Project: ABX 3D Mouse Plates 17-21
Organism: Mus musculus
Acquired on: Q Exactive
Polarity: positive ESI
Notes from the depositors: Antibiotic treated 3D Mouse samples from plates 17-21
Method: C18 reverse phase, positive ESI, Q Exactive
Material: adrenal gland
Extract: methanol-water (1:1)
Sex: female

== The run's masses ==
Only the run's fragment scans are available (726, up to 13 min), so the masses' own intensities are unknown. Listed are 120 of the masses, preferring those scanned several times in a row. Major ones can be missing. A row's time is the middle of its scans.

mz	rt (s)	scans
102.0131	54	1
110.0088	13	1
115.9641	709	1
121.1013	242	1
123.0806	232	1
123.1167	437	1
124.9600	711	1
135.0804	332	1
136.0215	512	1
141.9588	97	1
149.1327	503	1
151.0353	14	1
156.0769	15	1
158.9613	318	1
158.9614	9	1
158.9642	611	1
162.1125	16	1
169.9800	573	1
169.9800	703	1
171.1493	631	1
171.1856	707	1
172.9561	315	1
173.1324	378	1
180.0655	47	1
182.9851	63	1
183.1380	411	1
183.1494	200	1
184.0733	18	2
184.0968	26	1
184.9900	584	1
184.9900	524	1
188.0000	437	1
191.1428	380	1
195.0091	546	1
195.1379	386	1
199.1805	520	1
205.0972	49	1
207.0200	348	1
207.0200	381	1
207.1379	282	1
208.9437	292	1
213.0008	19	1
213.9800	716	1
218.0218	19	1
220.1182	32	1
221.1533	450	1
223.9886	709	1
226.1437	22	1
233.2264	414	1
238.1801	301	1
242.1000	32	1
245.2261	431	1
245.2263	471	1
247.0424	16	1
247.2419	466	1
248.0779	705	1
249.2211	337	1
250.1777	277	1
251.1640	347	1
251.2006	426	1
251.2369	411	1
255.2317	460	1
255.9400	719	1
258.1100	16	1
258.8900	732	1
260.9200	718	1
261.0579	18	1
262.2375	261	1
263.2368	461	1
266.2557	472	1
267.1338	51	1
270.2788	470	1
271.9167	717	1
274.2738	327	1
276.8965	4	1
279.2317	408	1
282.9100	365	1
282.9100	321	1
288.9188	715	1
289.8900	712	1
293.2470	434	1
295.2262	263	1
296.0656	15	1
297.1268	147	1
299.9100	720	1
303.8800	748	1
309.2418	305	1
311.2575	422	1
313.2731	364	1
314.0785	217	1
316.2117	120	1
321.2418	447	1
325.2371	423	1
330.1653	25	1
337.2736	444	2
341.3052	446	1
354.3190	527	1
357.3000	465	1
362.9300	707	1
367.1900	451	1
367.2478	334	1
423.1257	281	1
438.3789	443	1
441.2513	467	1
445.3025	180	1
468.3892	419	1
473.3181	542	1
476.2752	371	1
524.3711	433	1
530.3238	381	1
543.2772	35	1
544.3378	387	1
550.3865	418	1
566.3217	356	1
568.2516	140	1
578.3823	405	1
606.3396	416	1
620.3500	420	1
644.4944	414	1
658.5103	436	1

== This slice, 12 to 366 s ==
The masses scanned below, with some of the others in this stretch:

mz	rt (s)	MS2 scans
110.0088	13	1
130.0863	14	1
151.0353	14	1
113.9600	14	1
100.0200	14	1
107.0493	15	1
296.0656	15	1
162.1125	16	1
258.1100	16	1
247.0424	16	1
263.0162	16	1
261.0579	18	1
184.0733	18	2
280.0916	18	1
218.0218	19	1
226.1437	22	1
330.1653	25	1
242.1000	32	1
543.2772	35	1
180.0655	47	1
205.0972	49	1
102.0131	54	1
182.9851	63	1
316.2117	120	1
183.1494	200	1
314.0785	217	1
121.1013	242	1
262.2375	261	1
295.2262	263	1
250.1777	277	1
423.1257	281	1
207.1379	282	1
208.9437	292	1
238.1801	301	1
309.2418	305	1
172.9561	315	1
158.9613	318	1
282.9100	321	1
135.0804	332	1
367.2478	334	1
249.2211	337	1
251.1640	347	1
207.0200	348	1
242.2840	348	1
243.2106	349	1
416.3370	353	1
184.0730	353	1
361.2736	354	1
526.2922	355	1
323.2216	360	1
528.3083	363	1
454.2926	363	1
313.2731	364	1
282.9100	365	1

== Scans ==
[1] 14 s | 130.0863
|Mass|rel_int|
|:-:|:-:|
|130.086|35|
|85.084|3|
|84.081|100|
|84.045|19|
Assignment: Neutral losses: CH2O2 to 84.081, C2H6O to 84.045. Tentatively Pipecolic acid, O=C(O)C1CCCCN1 (C6H11NO2, [M+H]+).
Structure candidates for C6H11NO2 [M+H]+, most likely first:
- Pipecolic acid, O=C(O)C1CCCCN1 (69%)
- other (31%)

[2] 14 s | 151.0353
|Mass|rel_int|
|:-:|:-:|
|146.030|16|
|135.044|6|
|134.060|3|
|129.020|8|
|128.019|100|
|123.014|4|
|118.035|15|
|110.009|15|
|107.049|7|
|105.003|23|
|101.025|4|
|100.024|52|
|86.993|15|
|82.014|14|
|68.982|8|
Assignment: Likely magnesium adduct ion: MgC5H7N2O2+.

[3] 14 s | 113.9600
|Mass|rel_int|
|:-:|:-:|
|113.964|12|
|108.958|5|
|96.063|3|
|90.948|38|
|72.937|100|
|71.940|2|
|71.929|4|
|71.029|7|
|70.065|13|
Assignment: Likely inorganic or metal-containing ion.

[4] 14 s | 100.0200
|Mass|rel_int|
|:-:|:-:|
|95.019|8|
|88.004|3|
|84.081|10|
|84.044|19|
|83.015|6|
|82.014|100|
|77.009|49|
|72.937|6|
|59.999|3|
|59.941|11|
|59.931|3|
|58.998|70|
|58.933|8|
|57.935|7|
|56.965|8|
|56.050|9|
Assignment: No formula scored well. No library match.

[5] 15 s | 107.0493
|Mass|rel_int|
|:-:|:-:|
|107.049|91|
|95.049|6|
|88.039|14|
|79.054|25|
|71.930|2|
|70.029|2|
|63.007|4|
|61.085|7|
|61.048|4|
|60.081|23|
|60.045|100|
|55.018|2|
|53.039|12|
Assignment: Neutral losses: CO to 79.054. Ion formula C7H7O+; adduct and structure open. A better scan would help confirm this.

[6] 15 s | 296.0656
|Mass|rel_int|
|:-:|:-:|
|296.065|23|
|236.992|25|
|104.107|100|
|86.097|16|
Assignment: Neutral losses: C3H9N to 236.992. Likely Glycero-3-phosphocholine, C[N+](C)(C)CCOP(=O)([O-])OCC(O)CO (C8H20NO6P, [M+K]+).
Structure candidates for C8H20NO6P [M+K]+, most likely first:
- Glycero-3-phosphocholine, C[N+](C)(C)CCOP(=O)([O-])OCC(O)CO (87%)
- other (13%)

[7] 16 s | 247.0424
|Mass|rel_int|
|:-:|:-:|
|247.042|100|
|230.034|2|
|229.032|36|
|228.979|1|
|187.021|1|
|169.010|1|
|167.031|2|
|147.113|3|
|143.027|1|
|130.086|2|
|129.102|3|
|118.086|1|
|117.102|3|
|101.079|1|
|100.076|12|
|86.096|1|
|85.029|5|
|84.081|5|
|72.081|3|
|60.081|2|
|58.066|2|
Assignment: Neutral losses: H2O to 229.032. Small ions: 85.029 C4H5O2+. Formula candidates: C5H15N2O5S2+ 0.19. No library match.

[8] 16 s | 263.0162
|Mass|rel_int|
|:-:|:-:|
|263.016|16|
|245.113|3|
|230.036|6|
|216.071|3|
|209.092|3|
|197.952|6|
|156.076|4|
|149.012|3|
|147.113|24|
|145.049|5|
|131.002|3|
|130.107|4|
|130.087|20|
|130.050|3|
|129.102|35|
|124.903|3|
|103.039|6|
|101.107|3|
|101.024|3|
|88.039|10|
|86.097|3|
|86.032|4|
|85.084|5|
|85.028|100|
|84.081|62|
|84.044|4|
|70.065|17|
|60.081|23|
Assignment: Small ions: 103.039 C4H7O3+, 88.039 C3H6NO2+, 85.028 C4H5O2+, 60.081 C3H10N+. Possible markers: 85.028 (the acylcarnitine marker). No formula scored well. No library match.

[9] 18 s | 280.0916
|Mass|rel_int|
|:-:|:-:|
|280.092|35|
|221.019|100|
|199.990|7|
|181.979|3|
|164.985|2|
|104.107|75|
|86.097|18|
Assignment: Elutes with scan 6, and together they fit one molecule, C8H20NO6P, as [M+K]+ there and [M+Na]+ here. Glycero-3-phosphocholine, C[N+](C)(C)CCOP(=O)([O-])OCC(O)CO; C8H20NO6P, [M+Na]+. No standard was run. Likely class: Glycerophospholipids.
Structure candidates for C8H20NO6P [M+Na]+, most likely first:
- Glycero-3-phosphocholine, C[N+](C)(C)CCOP(=O)([O-])OCC(O)CO (97%)
- other (3%)

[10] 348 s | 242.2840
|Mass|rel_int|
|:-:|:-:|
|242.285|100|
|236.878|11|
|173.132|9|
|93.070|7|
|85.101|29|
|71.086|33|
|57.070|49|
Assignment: Ion formula C16H36N+; adduct and structure open. Likely class: Organonitrogen compounds.

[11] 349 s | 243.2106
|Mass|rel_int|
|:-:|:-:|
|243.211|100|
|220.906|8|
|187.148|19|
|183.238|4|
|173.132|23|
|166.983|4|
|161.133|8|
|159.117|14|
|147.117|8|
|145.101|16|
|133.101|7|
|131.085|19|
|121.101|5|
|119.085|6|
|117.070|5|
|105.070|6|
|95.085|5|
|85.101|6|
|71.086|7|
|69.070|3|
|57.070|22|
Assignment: Ion formula C18H27+; adduct and structure open.
Structure candidates for C18H28O [M+H-H2O]+, most likely first:
- CCC=CCC=CCC=CC=CC(O)CC=CCC (in silico) (4%)
- CCC=CCC=CC=CC(O)CC=CCC=CCC (in silico) (3%)
- CCC=CCC=CCC=CCC=CC=CC(O)CC (in silico) (3%)
- other (90%)

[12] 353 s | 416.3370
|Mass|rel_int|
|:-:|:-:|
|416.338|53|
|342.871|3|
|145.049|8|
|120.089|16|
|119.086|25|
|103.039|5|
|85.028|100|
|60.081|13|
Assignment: acylcarnitine; CAR 16:0;O; C23H45NO5; [M+H]+.

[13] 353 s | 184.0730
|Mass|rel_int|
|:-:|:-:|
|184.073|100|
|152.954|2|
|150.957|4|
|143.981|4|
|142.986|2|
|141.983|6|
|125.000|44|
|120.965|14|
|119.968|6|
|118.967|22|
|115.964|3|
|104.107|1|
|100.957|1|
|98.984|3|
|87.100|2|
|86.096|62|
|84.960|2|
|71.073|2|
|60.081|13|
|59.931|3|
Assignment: Ion formula C5H15NO4P+; adduct and structure open.

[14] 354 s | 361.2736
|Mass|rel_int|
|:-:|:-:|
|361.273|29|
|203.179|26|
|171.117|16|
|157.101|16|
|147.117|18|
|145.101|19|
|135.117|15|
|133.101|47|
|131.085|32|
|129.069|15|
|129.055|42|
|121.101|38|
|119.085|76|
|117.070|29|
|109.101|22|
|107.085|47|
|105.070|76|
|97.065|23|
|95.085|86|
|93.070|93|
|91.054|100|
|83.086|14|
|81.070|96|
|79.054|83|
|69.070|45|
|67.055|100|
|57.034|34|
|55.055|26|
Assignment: Ion formula C23H37O3+; adduct and structure open.

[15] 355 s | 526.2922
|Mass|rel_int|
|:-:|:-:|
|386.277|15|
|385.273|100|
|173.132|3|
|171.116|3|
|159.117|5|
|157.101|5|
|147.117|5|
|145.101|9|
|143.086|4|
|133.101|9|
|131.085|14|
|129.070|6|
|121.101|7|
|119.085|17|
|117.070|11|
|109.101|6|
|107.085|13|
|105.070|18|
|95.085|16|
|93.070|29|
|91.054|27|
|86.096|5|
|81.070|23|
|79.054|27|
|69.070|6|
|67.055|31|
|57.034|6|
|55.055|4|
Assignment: Level 3: LPE 22:6 | C27H44NO7P | [M+H]+.

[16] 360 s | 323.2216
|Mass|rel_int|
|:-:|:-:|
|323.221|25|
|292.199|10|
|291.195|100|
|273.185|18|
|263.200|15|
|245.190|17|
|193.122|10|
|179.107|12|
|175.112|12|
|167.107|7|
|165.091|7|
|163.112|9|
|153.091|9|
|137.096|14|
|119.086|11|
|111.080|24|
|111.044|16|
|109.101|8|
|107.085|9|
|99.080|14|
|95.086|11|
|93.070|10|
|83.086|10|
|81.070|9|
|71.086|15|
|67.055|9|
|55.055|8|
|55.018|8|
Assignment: Ion formula C19H31O4+; adduct and structure open.

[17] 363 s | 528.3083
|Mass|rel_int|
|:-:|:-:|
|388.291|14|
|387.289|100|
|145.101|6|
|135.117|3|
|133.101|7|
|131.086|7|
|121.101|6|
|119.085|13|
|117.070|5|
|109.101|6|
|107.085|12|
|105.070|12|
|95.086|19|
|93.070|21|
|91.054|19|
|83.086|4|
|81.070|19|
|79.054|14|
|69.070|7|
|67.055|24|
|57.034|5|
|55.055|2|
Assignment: [M+H]+ of LPE 22:5, C27H46NO7P (rule-based lipid annotation).

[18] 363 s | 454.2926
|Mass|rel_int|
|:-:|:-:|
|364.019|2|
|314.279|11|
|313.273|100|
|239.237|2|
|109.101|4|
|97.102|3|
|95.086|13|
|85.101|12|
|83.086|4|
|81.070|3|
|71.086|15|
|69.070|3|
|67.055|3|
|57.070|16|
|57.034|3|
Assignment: lysophosphatidylethanolamine; LPE 16:0; C21H44NO7P; [M+H]+. The spectrum gives chain length, not branching or attachment site.

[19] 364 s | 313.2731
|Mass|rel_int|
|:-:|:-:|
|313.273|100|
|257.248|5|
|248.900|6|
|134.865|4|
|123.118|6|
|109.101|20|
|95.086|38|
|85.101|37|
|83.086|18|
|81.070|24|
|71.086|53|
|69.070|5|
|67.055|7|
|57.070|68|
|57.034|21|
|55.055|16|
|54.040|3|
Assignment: Ion formula C19H37O3+; adduct and structure open. Likely class: Glycerolipids. May be an in-source fragment.

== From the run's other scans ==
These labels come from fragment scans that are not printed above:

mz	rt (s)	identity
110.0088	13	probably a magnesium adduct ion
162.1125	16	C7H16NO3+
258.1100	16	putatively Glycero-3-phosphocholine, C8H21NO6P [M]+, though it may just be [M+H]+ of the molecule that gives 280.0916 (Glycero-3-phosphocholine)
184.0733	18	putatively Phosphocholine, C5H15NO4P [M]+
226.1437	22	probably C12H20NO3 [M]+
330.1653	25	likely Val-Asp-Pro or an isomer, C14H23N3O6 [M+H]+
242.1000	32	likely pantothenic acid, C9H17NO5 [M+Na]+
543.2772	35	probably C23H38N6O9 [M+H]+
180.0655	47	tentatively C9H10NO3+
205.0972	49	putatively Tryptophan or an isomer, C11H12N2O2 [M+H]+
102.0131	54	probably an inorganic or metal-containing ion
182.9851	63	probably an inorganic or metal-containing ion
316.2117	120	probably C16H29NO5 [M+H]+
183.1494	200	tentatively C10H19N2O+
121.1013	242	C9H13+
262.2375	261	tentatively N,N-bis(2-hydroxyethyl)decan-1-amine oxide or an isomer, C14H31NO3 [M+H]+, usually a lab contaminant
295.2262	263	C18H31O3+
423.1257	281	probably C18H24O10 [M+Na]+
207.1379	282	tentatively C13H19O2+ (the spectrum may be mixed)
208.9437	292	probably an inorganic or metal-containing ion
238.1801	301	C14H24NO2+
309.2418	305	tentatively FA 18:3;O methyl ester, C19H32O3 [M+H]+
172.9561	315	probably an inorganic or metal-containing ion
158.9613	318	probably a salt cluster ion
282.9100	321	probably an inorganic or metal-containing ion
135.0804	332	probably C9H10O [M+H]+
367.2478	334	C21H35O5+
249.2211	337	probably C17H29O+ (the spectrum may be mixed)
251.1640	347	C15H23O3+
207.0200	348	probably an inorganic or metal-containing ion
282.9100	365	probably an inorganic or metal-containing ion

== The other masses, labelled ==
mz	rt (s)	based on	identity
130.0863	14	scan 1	tentatively Pipecolic acid, C6H11NO2 [M+H]+
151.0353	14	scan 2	probably a magnesium adduct ion
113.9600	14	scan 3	probably an inorganic or metal-containing ion
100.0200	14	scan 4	not assigned
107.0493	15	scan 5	probably C7H7O+
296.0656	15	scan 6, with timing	probably [M+K]+ of the molecule that gives 280.0916 (Glycero-3-phosphocholine)
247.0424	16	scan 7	not assigned
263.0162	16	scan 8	not assigned
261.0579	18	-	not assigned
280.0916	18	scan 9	Glycero-3-phosphocholine, C8H20NO6P [M+Na]+
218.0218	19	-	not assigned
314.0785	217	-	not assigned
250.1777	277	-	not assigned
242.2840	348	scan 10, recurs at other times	C16H36N+ (perhaps background, or a peak's tail)
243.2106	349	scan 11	C18H27+
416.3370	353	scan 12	CAR 16:0;O, C23H45NO5 [M+H]+
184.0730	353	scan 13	C5H15NO4P+
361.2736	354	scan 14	C23H37O3+
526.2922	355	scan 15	LPE 22:6, C27H44NO7P [M+H]+
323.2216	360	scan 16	C19H31O4+
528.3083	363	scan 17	LPE 22:5, C27H46NO7P [M+H]+
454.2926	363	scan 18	LPE 16:0, C21H44NO7P [M+H]+
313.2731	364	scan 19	C19H37O3+

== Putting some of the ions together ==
- At 18 s, 2 masses probably come from one molecule, Glycero-3-phosphocholine (C8H20NO6P): 280.0916 [M+Na]+ and 296.0656 [M+K]+.